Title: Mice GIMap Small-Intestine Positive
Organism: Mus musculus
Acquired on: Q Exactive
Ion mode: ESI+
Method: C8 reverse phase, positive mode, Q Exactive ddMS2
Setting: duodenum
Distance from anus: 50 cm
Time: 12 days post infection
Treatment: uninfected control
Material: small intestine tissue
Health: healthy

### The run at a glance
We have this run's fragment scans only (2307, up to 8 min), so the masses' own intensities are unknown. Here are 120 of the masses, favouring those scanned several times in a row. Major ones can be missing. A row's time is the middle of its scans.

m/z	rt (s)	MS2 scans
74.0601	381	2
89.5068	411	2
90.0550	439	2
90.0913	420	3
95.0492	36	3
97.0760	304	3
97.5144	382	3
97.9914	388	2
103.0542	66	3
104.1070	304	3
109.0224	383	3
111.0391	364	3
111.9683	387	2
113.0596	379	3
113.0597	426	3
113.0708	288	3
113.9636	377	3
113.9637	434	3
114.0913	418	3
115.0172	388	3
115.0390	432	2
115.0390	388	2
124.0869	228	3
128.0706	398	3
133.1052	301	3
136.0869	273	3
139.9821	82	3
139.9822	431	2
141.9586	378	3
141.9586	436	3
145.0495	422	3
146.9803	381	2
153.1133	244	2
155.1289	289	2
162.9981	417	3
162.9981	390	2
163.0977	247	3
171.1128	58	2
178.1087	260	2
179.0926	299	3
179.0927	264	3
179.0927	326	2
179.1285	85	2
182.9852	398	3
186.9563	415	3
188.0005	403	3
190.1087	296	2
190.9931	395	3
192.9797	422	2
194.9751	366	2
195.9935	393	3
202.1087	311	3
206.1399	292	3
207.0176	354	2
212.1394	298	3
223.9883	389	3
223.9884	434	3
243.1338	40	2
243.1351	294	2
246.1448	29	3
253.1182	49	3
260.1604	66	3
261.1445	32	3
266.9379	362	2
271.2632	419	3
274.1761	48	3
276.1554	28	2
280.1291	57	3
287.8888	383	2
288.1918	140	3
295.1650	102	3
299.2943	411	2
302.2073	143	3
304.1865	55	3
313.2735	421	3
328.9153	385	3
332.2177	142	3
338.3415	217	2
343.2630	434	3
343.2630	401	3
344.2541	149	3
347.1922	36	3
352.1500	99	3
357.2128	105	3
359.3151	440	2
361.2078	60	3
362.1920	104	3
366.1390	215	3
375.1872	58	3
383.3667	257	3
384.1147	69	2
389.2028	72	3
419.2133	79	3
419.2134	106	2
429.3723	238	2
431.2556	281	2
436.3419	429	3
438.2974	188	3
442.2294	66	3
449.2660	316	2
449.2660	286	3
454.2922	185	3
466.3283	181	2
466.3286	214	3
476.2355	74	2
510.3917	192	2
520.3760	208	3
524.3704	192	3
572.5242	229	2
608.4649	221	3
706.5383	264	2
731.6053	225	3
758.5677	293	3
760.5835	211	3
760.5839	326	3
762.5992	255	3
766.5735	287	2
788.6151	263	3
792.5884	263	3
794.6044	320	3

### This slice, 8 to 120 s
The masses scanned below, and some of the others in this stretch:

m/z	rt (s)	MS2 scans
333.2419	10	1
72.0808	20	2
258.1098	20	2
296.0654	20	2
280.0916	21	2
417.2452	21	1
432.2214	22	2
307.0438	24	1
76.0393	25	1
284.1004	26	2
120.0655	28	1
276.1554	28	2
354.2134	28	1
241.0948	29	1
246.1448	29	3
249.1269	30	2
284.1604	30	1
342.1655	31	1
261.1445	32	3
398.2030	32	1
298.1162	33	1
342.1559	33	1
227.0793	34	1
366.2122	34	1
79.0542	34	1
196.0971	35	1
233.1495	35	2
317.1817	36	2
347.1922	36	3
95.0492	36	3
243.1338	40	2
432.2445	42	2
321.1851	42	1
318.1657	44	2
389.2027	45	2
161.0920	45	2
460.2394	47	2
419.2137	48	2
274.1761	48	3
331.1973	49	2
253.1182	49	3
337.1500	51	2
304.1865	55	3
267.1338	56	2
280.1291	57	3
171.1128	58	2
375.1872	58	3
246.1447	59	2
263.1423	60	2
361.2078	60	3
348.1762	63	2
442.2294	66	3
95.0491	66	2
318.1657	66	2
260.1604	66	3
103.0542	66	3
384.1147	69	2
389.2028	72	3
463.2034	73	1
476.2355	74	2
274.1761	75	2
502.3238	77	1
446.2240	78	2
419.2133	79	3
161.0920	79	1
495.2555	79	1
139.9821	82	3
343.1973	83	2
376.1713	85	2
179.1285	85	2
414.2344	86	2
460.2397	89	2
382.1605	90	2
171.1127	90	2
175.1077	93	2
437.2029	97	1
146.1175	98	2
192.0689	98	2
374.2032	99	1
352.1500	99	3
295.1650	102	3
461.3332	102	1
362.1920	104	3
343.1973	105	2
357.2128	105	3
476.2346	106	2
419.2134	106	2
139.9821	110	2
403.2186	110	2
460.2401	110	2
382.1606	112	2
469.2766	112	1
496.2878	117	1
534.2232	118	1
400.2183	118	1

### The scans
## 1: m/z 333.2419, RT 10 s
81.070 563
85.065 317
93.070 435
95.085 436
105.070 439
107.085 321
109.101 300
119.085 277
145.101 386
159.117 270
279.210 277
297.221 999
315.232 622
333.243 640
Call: C21H33O3+; most likely C21H32O3 as [M+H]+. No structure assigned.
Peak assignments:
81.070: C6H9+
85.065: C5H9O+
93.070: C7H9+
95.085: C7H11+
105.070: C8H9+
107.085: C8H11+
109.101: C8H13+
119.085: C9H11+
145.101: C11H13+
159.117: C12H15+
279.210: C21H27+
297.221: C21H29O+
315.232: C21H31O2+
333.243: C21H33O3+ precursor

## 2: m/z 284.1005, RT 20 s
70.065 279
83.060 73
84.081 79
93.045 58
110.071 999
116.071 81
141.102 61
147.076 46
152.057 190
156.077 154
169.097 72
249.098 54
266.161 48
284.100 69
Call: C10H19KN3O4+; most likely C10H19N3O4 as [M+K]+. No structure assigned. Likely class: Carboxylic acids and derivatives. This ion alone may not settle the call.
Peak assignments:
70.065: C4H8N+
83.060: C4H7N2+
84.081: C5H10N+
93.045: C5H5N2+
110.071: C5H8N3+
116.071: C5H10NO2+
141.102: C7H13N2O+
147.076: C5H11N2O3+
156.077: C6H10N3O2+
169.097: C8H13N2O2+
284.100: C10H19KN3O4+ precursor

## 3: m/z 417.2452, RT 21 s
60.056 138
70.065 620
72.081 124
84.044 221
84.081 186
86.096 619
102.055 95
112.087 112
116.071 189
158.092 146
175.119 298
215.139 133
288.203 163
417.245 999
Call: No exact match. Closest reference: Pyroglutamylisoleucylarginine, CCC(C)C(NC(=O)C1CCC(=O)N1)C(=O)NC(CCCN=C(N)N)C(=O)O ([M+H]+ 399.2350), shifted by +18.0106 (+H2O). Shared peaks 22, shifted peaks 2. That gives C17H33N6O6+. Probably water added: a hydrated form, or a less dehydrated ion of the same compound; the site is not known. The formula is firmer than the structure.
Peak assignments:
70.065: C4H8N+
72.081: C4H10N+
84.044: C4H6NO+
84.081: C5H10N+
86.096: C5H12N+
102.055: C4H8NO2+
112.087: C5H10N3+
116.071: C5H10NO2+
158.092: C6H12N3O2+
175.119: C6H15N4O2+
215.139: C10H19N2O3+
417.245: C17H33N6O6+ precursor

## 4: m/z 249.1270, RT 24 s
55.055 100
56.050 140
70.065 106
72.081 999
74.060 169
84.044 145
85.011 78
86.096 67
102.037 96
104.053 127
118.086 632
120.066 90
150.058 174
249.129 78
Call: [M+H]+ of C10H20N2O3S; probably CSCCC(NC(=O)C(N)C(C)C)C(=O)O or a near isomer.
Peak assignments:
55.055: C4H7+
56.050: C3H6N+
70.065: C4H8N+
72.081: C4H10N+
74.060: C3H8NO+
84.044: C4H6NO+
85.011: C4H5S+
86.096: C5H12N+
102.037: C4H8NS+
104.053: C4H10NS+
118.086: C5H12NO2+
120.066: C4H10NO3+
150.058: C5H12NO2S+
249.129: C10H21N2O3S+ precursor

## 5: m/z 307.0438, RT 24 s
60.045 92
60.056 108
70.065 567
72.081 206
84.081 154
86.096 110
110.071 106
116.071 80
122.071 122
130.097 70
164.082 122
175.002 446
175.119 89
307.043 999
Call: Mass differences fit C5H8O4 to 175.002. Ranked ion formulas (unconfirmed): C8H12N4O7P+ 0.55. Top candidate: [M+H]+ of C8H11N4O7P. Assuming C8H12N4O7P+: fragments: 164.082 C8H10N3O+, 130.097 C5H12N3O+, 122.071 C6H8N3+, 116.071 C5H10NO2+, 110.071 C5H8N3+, 86.096 C5H12N+, 84.081 C5H10N+, 72.081 C4H10N+, 70.065 C4H8N+, 60.045 C2H6NO+.

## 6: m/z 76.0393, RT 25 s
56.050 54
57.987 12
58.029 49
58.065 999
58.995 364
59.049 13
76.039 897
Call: Composition C2H6NO2+; not identified further. Much of the strong signal is not assigned to this ion.

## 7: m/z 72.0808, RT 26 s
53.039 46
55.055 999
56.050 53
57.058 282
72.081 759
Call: Composition C4H10N+; not identified further. May be an in-source fragment.
Peak assignments:
55.055: C4H7+
56.050: C3H6N+
72.081: C4H10N+ precursor

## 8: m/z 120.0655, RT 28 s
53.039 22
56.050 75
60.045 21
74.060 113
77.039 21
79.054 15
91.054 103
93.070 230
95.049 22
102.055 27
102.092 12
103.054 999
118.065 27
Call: C4H10NO3+; most likely C4H9NO3 as [M+H]+. No structure assigned.

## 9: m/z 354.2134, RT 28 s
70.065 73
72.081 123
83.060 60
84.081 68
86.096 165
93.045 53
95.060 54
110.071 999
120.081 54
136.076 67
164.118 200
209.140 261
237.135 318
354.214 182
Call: C16H28N5O4+; most likely C16H27N5O4 as [M+H]+. No structure assigned.
Candidates for C16H27N5O4 [M+H]+, with the chance of each:
CC(C)C(NC(=O)C(NC(=O)C(N)Cc1cnc[nH]1)C(C)C)C(=O)O, p=0.52
none of these, p=0.48
Peak assignments:
70.065: C4H8N+
72.081: C4H10N+
83.060: C4H7N2+
84.081: C5H10N+
86.096: C5H12N+
93.045: C5H5N2+
95.060: C5H7N2+
110.071: C5H8N3+
120.081: C8H10N+
136.076: C8H10NO+
164.118: C9H14N3+
209.140: C10H17N4O+
237.135: C11H17N4O2+
354.214: C16H28N5O4+ precursor

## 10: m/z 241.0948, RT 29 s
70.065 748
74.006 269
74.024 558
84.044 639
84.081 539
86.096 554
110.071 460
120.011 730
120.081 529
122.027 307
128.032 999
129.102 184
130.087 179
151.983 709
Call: C9H18KN2O3+; most likely C9H18N2O3 as [M+K]+. No structure assigned. This ion alone may not settle the call.
Peak assignments:
70.065: C4H8N+
74.024: C2H4NO2+
84.044: C4H6NO+
84.081: C5H10N+
86.096: C5H12N+
120.081: C8H10N+
129.102: C6H13N2O+
130.087: C6H12NO2+

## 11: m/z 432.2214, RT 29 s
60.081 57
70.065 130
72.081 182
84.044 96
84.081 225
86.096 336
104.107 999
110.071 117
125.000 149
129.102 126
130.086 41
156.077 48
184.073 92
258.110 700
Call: Tentative composition C20H34NO9+. The call may need more than this one scan.
Peak assignments:
258.110: C12H18O6+•

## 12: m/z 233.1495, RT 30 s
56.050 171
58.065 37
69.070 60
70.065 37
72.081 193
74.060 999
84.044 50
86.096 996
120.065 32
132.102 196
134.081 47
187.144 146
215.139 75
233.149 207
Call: C10H21N2O4+; most likely C10H20N2O4 as [M+H]+. No structure assigned.
Peak assignments:
56.050: C3H6N+
69.070: C5H9+
72.081: C4H10N+
74.060: C3H8NO+
84.044: C4H6NO+
86.096: C5H12N+
132.102: C6H14NO2+
134.081: C5H12NO3+
187.144: C9H19N2O2+
215.139: C10H19N2O3+
233.149: C10H21N2O4+ precursor

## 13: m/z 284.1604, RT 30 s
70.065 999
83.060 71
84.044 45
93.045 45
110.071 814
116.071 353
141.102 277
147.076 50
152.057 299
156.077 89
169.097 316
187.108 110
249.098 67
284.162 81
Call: [M+H]+ of C13H21N3O4; a weak lead is Pro-Ala-Pro, CC(NC(=O)C1CCCN1)C(=O)N1CCCC1C(=O)O or something close to it.
Peak assignments:
70.065: C4H8N+
83.060: C4H7N2+
84.044: C4H6NO+
93.045: C5H5N2+
110.071: C5H8N3+
116.071: C5H10NO2+
141.102: C7H13N2O+
147.076: C5H11N2O3+
156.077: C6H10N3O2+
169.097: C8H13N2O2+
187.108: C8H15N2O3+
284.162: C13H22N3O4+ precursor

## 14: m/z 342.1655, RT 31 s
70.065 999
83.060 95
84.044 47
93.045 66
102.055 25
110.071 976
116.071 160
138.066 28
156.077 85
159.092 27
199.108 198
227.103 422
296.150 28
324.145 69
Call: [M+H]+ of C15H23N3O6; probably Pro-Glu-Pro, O=C(O)CCC(NC(=O)C1CCCN1)C(=O)N1CCCC1C(=O)O or a near isomer.
Peak assignments:
70.065: C4H8N+
83.060: C4H7N2+
84.044: C4H6NO+
93.045: C5H5N2+
110.071: C5H8N3+
116.071: C5H10NO2+
156.077: C6H10N3O2+
199.108: C9H15N2O3+
227.103: C10H15N2O4+

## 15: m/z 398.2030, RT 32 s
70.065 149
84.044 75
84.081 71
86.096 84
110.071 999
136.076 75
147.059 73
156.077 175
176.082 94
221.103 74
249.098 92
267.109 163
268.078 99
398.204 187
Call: C17H28N5O6+; most likely C17H27N5O6 as [M+H]+. No structure assigned.
Candidates for C17H27N5O6 [M+H]+, with the chance of each:
CCC(C)C(NC(=O)C(CCC(=O)O)NC(=O)C(N)Cc1cnc[nH]1)C(=O)O, p=0.08
CC(C)CC(NC(=O)C(CCC(=O)O)NC(=O)C(N)Cc1cnc[nH]1)C(=O)O, p=0.06
none of these, p=0.86
Peak assignments:
70.065: C4H8N+
84.044: C4H6NO+
84.081: C5H10N+
86.096: C5H12N+
110.071: C5H8N3+
136.076: C8H10NO+
156.077: C6H10N3O2+
176.082: C9H10N3O+
221.103: C10H13N4O2+
249.098: C11H13N4O3+
267.109: C11H15N4O4+
398.204: C17H28N5O6+ precursor

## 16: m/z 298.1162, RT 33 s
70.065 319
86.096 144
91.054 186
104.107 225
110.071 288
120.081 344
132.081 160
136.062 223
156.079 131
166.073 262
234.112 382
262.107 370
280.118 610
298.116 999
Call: Low-mass fragments fit 166.073 C6H8N5O+, 136.062 C5H6N5+, 132.081 C9H10N+, 120.081 C8H10N+, 110.071 C5H8N3+, 104.107 C5H14NO+, 91.054 C7H7+, 86.096 C5H12N+, 70.065 C4H8N+. Often a marker: 136.062 (protonated adenine), 120.081 (phenylalanine immonium), 110.071 (histidine immonium); isomers are possible.

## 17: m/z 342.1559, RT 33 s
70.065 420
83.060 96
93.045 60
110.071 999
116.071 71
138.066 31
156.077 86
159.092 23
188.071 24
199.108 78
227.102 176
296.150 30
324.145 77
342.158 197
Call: Level 3: C17H19N5O3 | [M+H]+ | His Trp from METLIN or isomer | NC(Cc1c[nH]cn1)C(=O)NC(Cc1c[nH]c2ccccc12)C(=O)O.
Peak assignments:
83.060: C4H7N2+
110.071: C5H8N3+
138.066: C6H8N3O+
156.077: C6H10N3O2+
159.092: C10H11N2+
188.071: C11H10NO2+
296.150: C16H18N5O+
324.145: C17H18N5O2+
342.158: C17H20N5O3+ precursor

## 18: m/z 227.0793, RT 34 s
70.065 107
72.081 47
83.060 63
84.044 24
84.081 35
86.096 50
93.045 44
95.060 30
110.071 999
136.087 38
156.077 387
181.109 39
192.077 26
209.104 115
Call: Tentative composition C8H16KN2O3+. This ion alone may not settle the call.

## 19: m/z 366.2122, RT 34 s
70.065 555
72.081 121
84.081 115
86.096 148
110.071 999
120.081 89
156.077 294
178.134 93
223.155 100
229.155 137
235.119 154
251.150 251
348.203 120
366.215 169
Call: C17H28N5O4+; most likely C17H27N5O4 as [M+H]+. No structure assigned.
Candidates for C17H27N5O4 [M+H]+, with the chance of each:
CC(C)CC(N)C(=O)NC(Cc1cnc[nH]1)C(=O)N1CCCC1C(=O)O, p=0.08
CCC(C)C(N)C(=O)NC(Cc1cnc[nH]1)C(=O)N1CCCC1C(=O)O, p=0.06
none of these, p=0.86
Peak assignments:
70.065: C4H8N+
72.081: C4H10N+
84.081: C5H10N+
86.096: C5H12N+
110.071: C5H8N3+
120.081: C8H10N+
156.077: C6H10N3O2+
178.134: C10H16N3+
223.155: C11H19N4O+
229.155: C11H21N2O3+
235.119: C11H15N4O2+
251.150: C12H19N4O2+
348.203: C17H26N5O3+
366.215: C17H28N5O4+ precursor

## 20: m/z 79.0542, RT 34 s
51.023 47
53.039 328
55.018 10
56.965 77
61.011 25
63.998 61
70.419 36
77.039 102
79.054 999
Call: Composition C6H7+; not identified further. May be an in-source fragment.
Peak assignments:
51.023: C4H3+
53.039: C4H5+
79.054: C6H7+ precursor

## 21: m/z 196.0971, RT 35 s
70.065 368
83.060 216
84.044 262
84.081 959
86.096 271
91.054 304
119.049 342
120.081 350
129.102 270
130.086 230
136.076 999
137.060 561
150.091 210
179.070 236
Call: [M+H]+ of C10H13NO3, probably Tyrosine methyl ester, COC(=O)C(N)Cc1ccc(O)cc1.
Candidates for C10H13NO3 [M+H]+, with the chance of each:
Tyrosine methyl ester, COC(=O)C(N)Cc1ccc(O)cc1, p=0.70
N-Acetyldopamine, CC(=O)NCCc1ccc(O)c(O)c1, p=0.04
none of these, p=0.26
Peak assignments:
70.065: C4H8N+
84.044: C4H6NO+
84.081: C5H10N+
91.054: C7H7+ benzyl/tropylium
119.049: C8H7O+
120.081: C8H10N+ phenylalanine immonium
130.086: C6H12NO2+
136.076: C8H10NO+ tyrosine immonium
137.060: C8H9O2+
150.091: C9H12NO+
179.070: C10H11O3+

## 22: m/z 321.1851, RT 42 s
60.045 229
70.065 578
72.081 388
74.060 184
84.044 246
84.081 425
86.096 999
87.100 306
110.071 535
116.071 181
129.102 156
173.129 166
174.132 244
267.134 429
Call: Low-mass fragments fit 173.129 C8H17N2O2+, 129.102 C6H13N2O+, 116.071 C5H10NO2+, 110.071 C5H8N3+, 86.096 C5H12N+, 84.081 C5H10N+, 84.044 C4H6NO+, 74.060 C3H8NO+, 72.081 C4H10N+, 70.065 C4H8N+, 60.045 C2H6NO+. Often a marker: 110.071 (histidine immonium), 86.096 (leucine or isoleucine immonium), 84.081 (lysine or pipecolate immonium); isomers are possible.

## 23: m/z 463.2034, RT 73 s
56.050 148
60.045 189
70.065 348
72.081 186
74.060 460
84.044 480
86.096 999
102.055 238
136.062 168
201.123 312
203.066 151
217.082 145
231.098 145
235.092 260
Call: C18H31N4O10+; most likely C18H30N4O10 as [M+H]+. No structure assigned.
Peak assignments:
56.050: C3H6N+
60.045: C2H6NO+
70.065: C4H8N+
72.081: C4H10N+
74.060: C3H8NO+
84.044: C4H6NO+
86.096: C5H12N+
102.055: C4H8NO2+
201.123: C9H17N2O3+
203.066: C7H11N2O5+
217.082: C8H13N2O5+
231.098: C9H15N2O5+
235.092: C8H15N2O6+

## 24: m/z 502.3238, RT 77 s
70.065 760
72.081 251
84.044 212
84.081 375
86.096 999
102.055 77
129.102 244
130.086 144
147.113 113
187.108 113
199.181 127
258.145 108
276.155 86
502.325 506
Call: C23H44N5O7+; most likely C23H43N5O7 as [M+H]+. No structure assigned.
Peak assignments:
70.065: C4H8N+
72.081: C4H10N+
84.044: C4H6NO+
84.081: C5H10N+
86.096: C5H12N+
102.055: C4H8NO2+
129.102: C6H13N2O+
130.086: C6H12NO2+
147.113: C6H15N2O2+
187.108: C8H15N2O3+
199.181: C11H23N2O+
258.145: C11H20N3O4+
276.155: C11H22N3O5+
502.325: C23H44N5O7+ precursor

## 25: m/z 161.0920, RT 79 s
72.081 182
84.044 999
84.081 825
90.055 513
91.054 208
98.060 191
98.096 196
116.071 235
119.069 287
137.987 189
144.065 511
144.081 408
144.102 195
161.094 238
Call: Composition C6H13N2O3+; not identified further.
Peak assignments:
72.081: C4H10N+
84.044: C4H6NO+
84.081: C5H10N+
90.055: C3H8NO2+
98.060: C5H8NO+
116.071: C5H10NO2+
144.065: C6H10NO3+
161.094: C6H13N2O3+ precursor

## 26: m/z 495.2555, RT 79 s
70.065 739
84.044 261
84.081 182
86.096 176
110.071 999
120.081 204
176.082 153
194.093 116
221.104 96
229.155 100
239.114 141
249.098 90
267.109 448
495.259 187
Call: C22H35N6O7+; most likely C22H34N6O7 as [M+H]+. No structure assigned.
Peak assignments:
70.065: C4H8N+
84.044: C4H6NO+
84.081: C5H10N+
86.096: C5H12N+
110.071: C5H8N3+
120.081: C8H10N+
176.082: C9H10N3O+
194.093: C9H12N3O2+
221.104: C10H13N4O2+
229.155: C11H21N2O3+
239.114: C10H15N4O3+
267.109: C11H15N4O4+
495.259: C22H35N6O7+ precursor

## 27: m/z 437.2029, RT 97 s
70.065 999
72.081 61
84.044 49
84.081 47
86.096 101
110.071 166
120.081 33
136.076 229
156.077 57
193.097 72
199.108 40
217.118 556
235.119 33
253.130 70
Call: C20H29N4O7+; most likely C20H28N4O7 as [M+H]+. No structure assigned. Likely class: Polypeptides.
Candidates for C20H28N4O7 [M+H]+, with the chance of each:
CC(O)C(NC(=O)C1CCCN1C(=O)C(Cc1ccc(O)cc1)NC(=O)CN)C(=O)O (in silico), p=0.19
none of these, p=0.81
Peak assignments:
70.065: C4H8N+
72.081: C4H10N+
84.044: C4H6NO+
84.081: C5H10N+
86.096: C5H12N+
110.071: C5H8N3+
136.076: C8H10NO+
156.077: C6H10N3O2+
193.097: C10H13N2O2+
217.118: C9H17N2O4+
253.130: C11H17N4O3+

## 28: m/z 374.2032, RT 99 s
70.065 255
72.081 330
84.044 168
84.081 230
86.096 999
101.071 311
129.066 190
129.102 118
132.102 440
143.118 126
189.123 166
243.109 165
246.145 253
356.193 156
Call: C15H28N5O6+; most likely C15H27N5O6 as [M+H]+. No structure assigned. Likely class: Polypeptides.
Peak assignments:
70.065: C4H8N+
72.081: C4H10N+
84.044: C4H6NO+
84.081: C5H10N+
86.096: C5H12N+
101.071: C4H9N2O+
129.066: C5H9N2O2+
129.102: C6H13N2O+
132.102: C6H14NO2+
143.118: C7H15N2O+
189.123: C8H17N2O3+
243.109: C9H15N4O4+
246.145: C10H20N3O4+
356.193: C15H26N5O5+

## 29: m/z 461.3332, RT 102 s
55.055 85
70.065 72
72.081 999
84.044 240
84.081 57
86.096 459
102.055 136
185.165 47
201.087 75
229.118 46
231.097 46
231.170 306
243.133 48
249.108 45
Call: Composition C22H45N4O6+; not identified further.
Candidates for C11H22N2O3 [2M+H]+, with the chance of each:
ValylIsoleucine, CCC(C)C(NC(=O)C(N)C(C)C)C(=O)O, p=0.19
Valylleucine, CC(C)CC(NC(=O)C(N)C(C)C)C(=O)O, p=0.12
none of these, p=0.69
Peak assignments:
55.055: C4H7+
70.065: C4H8N+
72.081: C4H10N+
84.044: C4H6NO+
84.081: C5H10N+
86.096: C5H12N+
102.055: C4H8NO2+
185.165: C10H21N2O+
201.087: C8H13N2O4+
229.118: C10H17N2O4+
231.097: C9H15N2O5+
231.170: C11H23N2O3+
243.133: C11H19N2O4+
249.108: C9H17N2O6+

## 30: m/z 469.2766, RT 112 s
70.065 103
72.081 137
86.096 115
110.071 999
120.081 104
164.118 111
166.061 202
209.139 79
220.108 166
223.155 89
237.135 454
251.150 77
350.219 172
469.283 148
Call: C21H37N6O6+; most likely C21H36N6O6 as [M+H]+. No structure assigned.
Candidates for C21H36N6O6 [M+H]+, with the chance of each:
CCC(C)C(NC(=O)C(Cc1cnc[nH]1)NC(=O)C(N)C(C)C)C(=O)NC(C(=O)O)C(C)O (in silico), p=0.15
CC(C)CC(NC(=O)C(Cc1cnc[nH]1)NC(=O)C(N)C(C)C)C(=O)NC(C(=O)O)C(C)O (in silico), p=0.05
none of these, p=0.80
Peak assignments:
70.065: C4H8N+
72.081: C4H10N+
86.096: C5H12N+
110.071: C5H8N3+
120.081: C8H10N+
164.118: C9H14N3+
166.061: C7H8N3O2+
209.139: C10H17N4O+
220.108: C11H14N3O2+
223.155: C11H19N4O+
237.135: C11H17N4O2+
251.150: C12H19N4O2+
350.219: C17H28N5O3+

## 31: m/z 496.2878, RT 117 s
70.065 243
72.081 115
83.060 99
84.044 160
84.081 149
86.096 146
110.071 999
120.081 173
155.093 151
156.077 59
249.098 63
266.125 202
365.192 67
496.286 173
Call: Tentative composition C22H38N7O6+.
Peak assignments:
70.065: C4H8N+
72.081: C4H10N+
83.060: C4H7N2+
84.044: C4H6NO+
84.081: C5H10N+
86.096: C5H12N+
110.071: C5H8N3+
120.081: C8H10N+
155.093: C6H11N4O+
156.077: C6H10N3O2+
249.098: C11H13N4O3+
266.125: C11H16N5O3+
496.286: C22H38N7O6+ precursor

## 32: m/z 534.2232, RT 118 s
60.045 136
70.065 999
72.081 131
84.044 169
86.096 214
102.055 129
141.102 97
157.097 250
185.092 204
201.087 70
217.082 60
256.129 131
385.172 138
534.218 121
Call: Low-mass fragments fit 157.097 C7H13N2O2+, 141.102 C7H13N2O+, 102.055 C4H8NO2+, 86.096 C5H12N+, 84.044 C4H6NO+, 72.081 C4H10N+, 70.065 C4H8N+, 60.045 C2H6NO+. Often a marker: 86.096 (leucine or isoleucine immonium), 84.044 (glutamate or glutamine fragment), 70.065 (proline immonium); isomers are possible. Ranked ion formulas (unconfirmed): C29H32N3O7+ 0.14; C21H36N5O9S+ 0.11.

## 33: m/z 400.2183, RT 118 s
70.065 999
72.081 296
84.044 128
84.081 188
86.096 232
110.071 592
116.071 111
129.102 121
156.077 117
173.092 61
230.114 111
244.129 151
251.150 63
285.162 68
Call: C17H30N5O6+; most likely C17H29N5O6 as [M+H]+. No structure assigned.
Peak assignments:
70.065: C4H8N+
72.081: C4H10N+
84.044: C4H6NO+
84.081: C5H10N+
86.096: C5H12N+
110.071: C5H8N3+
116.071: C5H10NO2+
129.102: C6H13N2O+
156.077: C6H10N3O2+
173.092: C7H13N2O3+
230.114: C9H16N3O4+
244.129: C10H18N3O4+
251.150: C12H19N4O2+

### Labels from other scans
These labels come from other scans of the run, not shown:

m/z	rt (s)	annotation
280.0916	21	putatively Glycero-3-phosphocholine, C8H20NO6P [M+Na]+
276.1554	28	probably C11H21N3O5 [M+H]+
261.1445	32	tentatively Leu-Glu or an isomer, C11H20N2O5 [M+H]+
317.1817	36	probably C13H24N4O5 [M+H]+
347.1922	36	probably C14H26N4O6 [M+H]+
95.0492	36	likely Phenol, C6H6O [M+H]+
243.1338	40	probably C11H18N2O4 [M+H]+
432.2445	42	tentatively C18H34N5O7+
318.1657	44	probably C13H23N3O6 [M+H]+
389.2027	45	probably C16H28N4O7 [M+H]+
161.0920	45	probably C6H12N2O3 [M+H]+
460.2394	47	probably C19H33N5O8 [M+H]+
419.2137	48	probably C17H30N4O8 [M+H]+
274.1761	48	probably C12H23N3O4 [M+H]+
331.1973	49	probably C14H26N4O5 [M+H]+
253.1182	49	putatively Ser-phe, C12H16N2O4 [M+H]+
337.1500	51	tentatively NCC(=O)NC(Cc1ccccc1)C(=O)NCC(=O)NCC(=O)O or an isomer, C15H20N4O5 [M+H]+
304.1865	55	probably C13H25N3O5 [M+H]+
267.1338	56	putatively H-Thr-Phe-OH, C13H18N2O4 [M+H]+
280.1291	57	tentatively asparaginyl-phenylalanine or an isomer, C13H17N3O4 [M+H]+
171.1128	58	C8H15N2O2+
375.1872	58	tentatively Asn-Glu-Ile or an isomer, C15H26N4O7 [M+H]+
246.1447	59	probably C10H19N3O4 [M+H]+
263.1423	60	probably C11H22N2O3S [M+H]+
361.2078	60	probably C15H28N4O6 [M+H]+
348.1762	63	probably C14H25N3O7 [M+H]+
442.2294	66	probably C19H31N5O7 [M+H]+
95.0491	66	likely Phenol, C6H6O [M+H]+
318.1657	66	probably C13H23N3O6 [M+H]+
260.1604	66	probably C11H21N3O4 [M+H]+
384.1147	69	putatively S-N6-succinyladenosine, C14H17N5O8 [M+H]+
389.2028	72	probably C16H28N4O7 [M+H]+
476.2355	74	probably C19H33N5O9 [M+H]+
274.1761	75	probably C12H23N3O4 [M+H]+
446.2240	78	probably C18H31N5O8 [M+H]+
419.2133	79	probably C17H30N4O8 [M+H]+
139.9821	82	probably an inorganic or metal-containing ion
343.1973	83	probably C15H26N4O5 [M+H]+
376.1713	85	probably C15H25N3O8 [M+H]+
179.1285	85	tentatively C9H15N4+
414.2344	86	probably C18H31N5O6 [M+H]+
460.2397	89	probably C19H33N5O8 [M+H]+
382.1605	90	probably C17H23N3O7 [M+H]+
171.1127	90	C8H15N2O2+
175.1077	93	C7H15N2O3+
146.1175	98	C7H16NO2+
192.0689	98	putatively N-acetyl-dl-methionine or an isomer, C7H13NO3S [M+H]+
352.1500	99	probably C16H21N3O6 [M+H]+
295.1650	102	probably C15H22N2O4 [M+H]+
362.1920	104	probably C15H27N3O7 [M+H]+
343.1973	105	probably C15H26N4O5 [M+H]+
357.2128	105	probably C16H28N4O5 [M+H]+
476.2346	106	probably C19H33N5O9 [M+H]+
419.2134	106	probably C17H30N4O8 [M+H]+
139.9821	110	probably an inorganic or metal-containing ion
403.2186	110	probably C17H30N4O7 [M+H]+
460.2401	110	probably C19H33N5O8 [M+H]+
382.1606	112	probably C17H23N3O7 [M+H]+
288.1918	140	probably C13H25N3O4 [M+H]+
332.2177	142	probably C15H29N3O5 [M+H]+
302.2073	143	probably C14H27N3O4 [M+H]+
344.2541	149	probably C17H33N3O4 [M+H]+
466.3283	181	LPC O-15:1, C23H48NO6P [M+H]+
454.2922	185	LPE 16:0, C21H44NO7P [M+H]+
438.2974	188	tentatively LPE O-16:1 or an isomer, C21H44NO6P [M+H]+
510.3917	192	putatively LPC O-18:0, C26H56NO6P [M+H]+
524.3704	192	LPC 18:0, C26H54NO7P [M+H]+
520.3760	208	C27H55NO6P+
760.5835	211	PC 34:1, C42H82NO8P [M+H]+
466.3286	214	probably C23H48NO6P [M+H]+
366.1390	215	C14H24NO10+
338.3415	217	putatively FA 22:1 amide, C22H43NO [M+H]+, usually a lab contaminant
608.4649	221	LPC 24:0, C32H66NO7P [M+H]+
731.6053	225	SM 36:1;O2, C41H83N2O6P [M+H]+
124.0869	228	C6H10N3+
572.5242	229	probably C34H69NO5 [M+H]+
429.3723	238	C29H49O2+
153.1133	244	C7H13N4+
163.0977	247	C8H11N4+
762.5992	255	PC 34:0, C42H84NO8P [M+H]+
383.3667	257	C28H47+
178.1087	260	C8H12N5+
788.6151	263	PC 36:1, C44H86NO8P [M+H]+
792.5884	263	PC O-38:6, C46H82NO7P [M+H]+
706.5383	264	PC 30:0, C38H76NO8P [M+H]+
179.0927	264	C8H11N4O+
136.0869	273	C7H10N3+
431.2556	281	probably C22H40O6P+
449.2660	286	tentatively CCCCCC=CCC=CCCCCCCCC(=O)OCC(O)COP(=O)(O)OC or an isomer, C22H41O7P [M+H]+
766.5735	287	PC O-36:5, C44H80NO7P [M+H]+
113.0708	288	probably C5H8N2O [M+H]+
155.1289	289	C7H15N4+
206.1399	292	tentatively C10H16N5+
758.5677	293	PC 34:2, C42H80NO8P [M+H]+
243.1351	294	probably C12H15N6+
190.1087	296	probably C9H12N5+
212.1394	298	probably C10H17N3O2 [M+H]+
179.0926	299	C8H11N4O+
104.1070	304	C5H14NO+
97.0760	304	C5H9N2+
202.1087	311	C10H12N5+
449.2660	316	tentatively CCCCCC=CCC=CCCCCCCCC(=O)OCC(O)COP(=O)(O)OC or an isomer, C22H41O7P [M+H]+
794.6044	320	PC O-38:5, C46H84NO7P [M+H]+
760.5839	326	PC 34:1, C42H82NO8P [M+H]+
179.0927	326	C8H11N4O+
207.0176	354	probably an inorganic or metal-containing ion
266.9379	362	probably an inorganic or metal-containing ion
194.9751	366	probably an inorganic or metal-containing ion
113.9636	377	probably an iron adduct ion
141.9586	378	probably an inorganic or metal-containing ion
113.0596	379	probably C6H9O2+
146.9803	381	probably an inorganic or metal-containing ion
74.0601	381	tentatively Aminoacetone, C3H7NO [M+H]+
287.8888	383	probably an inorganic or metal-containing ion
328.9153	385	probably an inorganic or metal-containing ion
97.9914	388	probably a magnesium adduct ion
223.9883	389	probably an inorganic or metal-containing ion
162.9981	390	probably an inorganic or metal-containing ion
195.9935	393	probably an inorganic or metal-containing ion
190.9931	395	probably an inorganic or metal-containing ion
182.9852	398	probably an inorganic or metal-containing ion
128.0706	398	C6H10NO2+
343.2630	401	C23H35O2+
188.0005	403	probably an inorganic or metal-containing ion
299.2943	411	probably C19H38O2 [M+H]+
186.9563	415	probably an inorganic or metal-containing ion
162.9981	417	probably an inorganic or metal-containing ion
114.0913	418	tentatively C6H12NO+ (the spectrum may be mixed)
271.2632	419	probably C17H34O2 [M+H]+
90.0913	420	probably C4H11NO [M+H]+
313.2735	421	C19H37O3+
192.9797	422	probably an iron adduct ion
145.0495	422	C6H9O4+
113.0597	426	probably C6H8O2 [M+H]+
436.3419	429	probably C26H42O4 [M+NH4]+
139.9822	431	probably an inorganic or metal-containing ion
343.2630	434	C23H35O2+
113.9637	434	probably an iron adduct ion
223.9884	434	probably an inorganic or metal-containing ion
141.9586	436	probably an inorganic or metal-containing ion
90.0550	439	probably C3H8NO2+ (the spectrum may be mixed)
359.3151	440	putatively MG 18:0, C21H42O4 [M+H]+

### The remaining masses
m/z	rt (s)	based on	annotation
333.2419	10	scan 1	probably C21H32O3 [M+H]+
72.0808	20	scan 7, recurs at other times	C4H10N+ (perhaps background, or a peak's tail)
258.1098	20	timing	probably [M+H]+ of the molecule that gives 280.0916 (putatively Glycero-3-phosphocholine)
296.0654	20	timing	probably [M+K]+ of the molecule that gives 280.0916 (putatively Glycero-3-phosphocholine)
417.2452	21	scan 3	C17H33N6O6+
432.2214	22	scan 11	tentatively C20H34NO9+
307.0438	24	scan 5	unassigned
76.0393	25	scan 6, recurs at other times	probably C2H6NO2+ (the spectrum may be mixed) (perhaps background, or a peak's tail)
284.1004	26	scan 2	probably C10H19N3O4 [M+K]+
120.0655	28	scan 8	probably C4H9NO3 [M+H]+
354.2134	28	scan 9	probably C16H27N5O4 [M+H]+
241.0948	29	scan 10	probably C9H18N2O3 [M+K]+
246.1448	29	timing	probably [M+H]+ of the molecule that gives 284.1004 (C10H19N3O4)
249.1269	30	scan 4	likely CSCCC(NC(=O)C(N)C(C)C)C(=O)O or an isomer, C10H20N2O3S [M+H]+
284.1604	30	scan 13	tentatively Pro-Ala-Pro or an isomer, C13H21N3O4 [M+H]+
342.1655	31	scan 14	likely Pro-Glu-Pro or an isomer, C15H23N3O6 [M+H]+
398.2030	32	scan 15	probably C17H27N5O6 [M+H]+
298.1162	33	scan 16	unassigned
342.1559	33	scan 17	tentatively His Trp from METLIN or an isomer, C17H19N5O3 [M+H]+
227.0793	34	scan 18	tentatively C8H16KN2O3+
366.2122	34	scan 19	probably C17H27N5O4 [M+H]+
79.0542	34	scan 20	C6H7+
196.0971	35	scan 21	likely Tyrosine methyl ester, C10H13NO3 [M+H]+
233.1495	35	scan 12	probably C10H20N2O4 [M+H]+
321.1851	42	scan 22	unassigned
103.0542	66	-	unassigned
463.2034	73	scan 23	probably C18H30N4O10 [M+H]+
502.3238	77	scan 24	probably C23H43N5O7 [M+H]+
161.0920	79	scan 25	C6H13N2O3+
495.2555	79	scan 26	probably C22H34N6O7 [M+H]+
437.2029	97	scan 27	probably C20H28N4O7 [M+H]+
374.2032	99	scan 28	probably C15H27N5O6 [M+H]+
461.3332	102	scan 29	C22H45N4O6+
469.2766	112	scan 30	probably C21H36N6O6 [M+H]+
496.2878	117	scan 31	tentatively C22H38N7O6+
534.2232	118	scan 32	unassigned
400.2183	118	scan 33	probably C17H29N5O6 [M+H]+
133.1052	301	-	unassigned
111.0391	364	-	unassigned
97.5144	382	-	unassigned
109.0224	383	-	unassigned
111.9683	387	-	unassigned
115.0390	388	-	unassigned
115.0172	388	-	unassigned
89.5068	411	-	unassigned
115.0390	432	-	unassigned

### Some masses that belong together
- At 21 s, 3 masses probably come from one molecule, putatively Glycero-3-phosphocholine (C8H20NO6P): 280.0916 [M+Na]+, 258.1098 [M+H]+ and 296.0654 [M+K]+.
- At 26 s, 2 masses probably come from one molecule, C10H19N3O4: 284.1004 [M+K]+ and 246.1448 [M+H]+.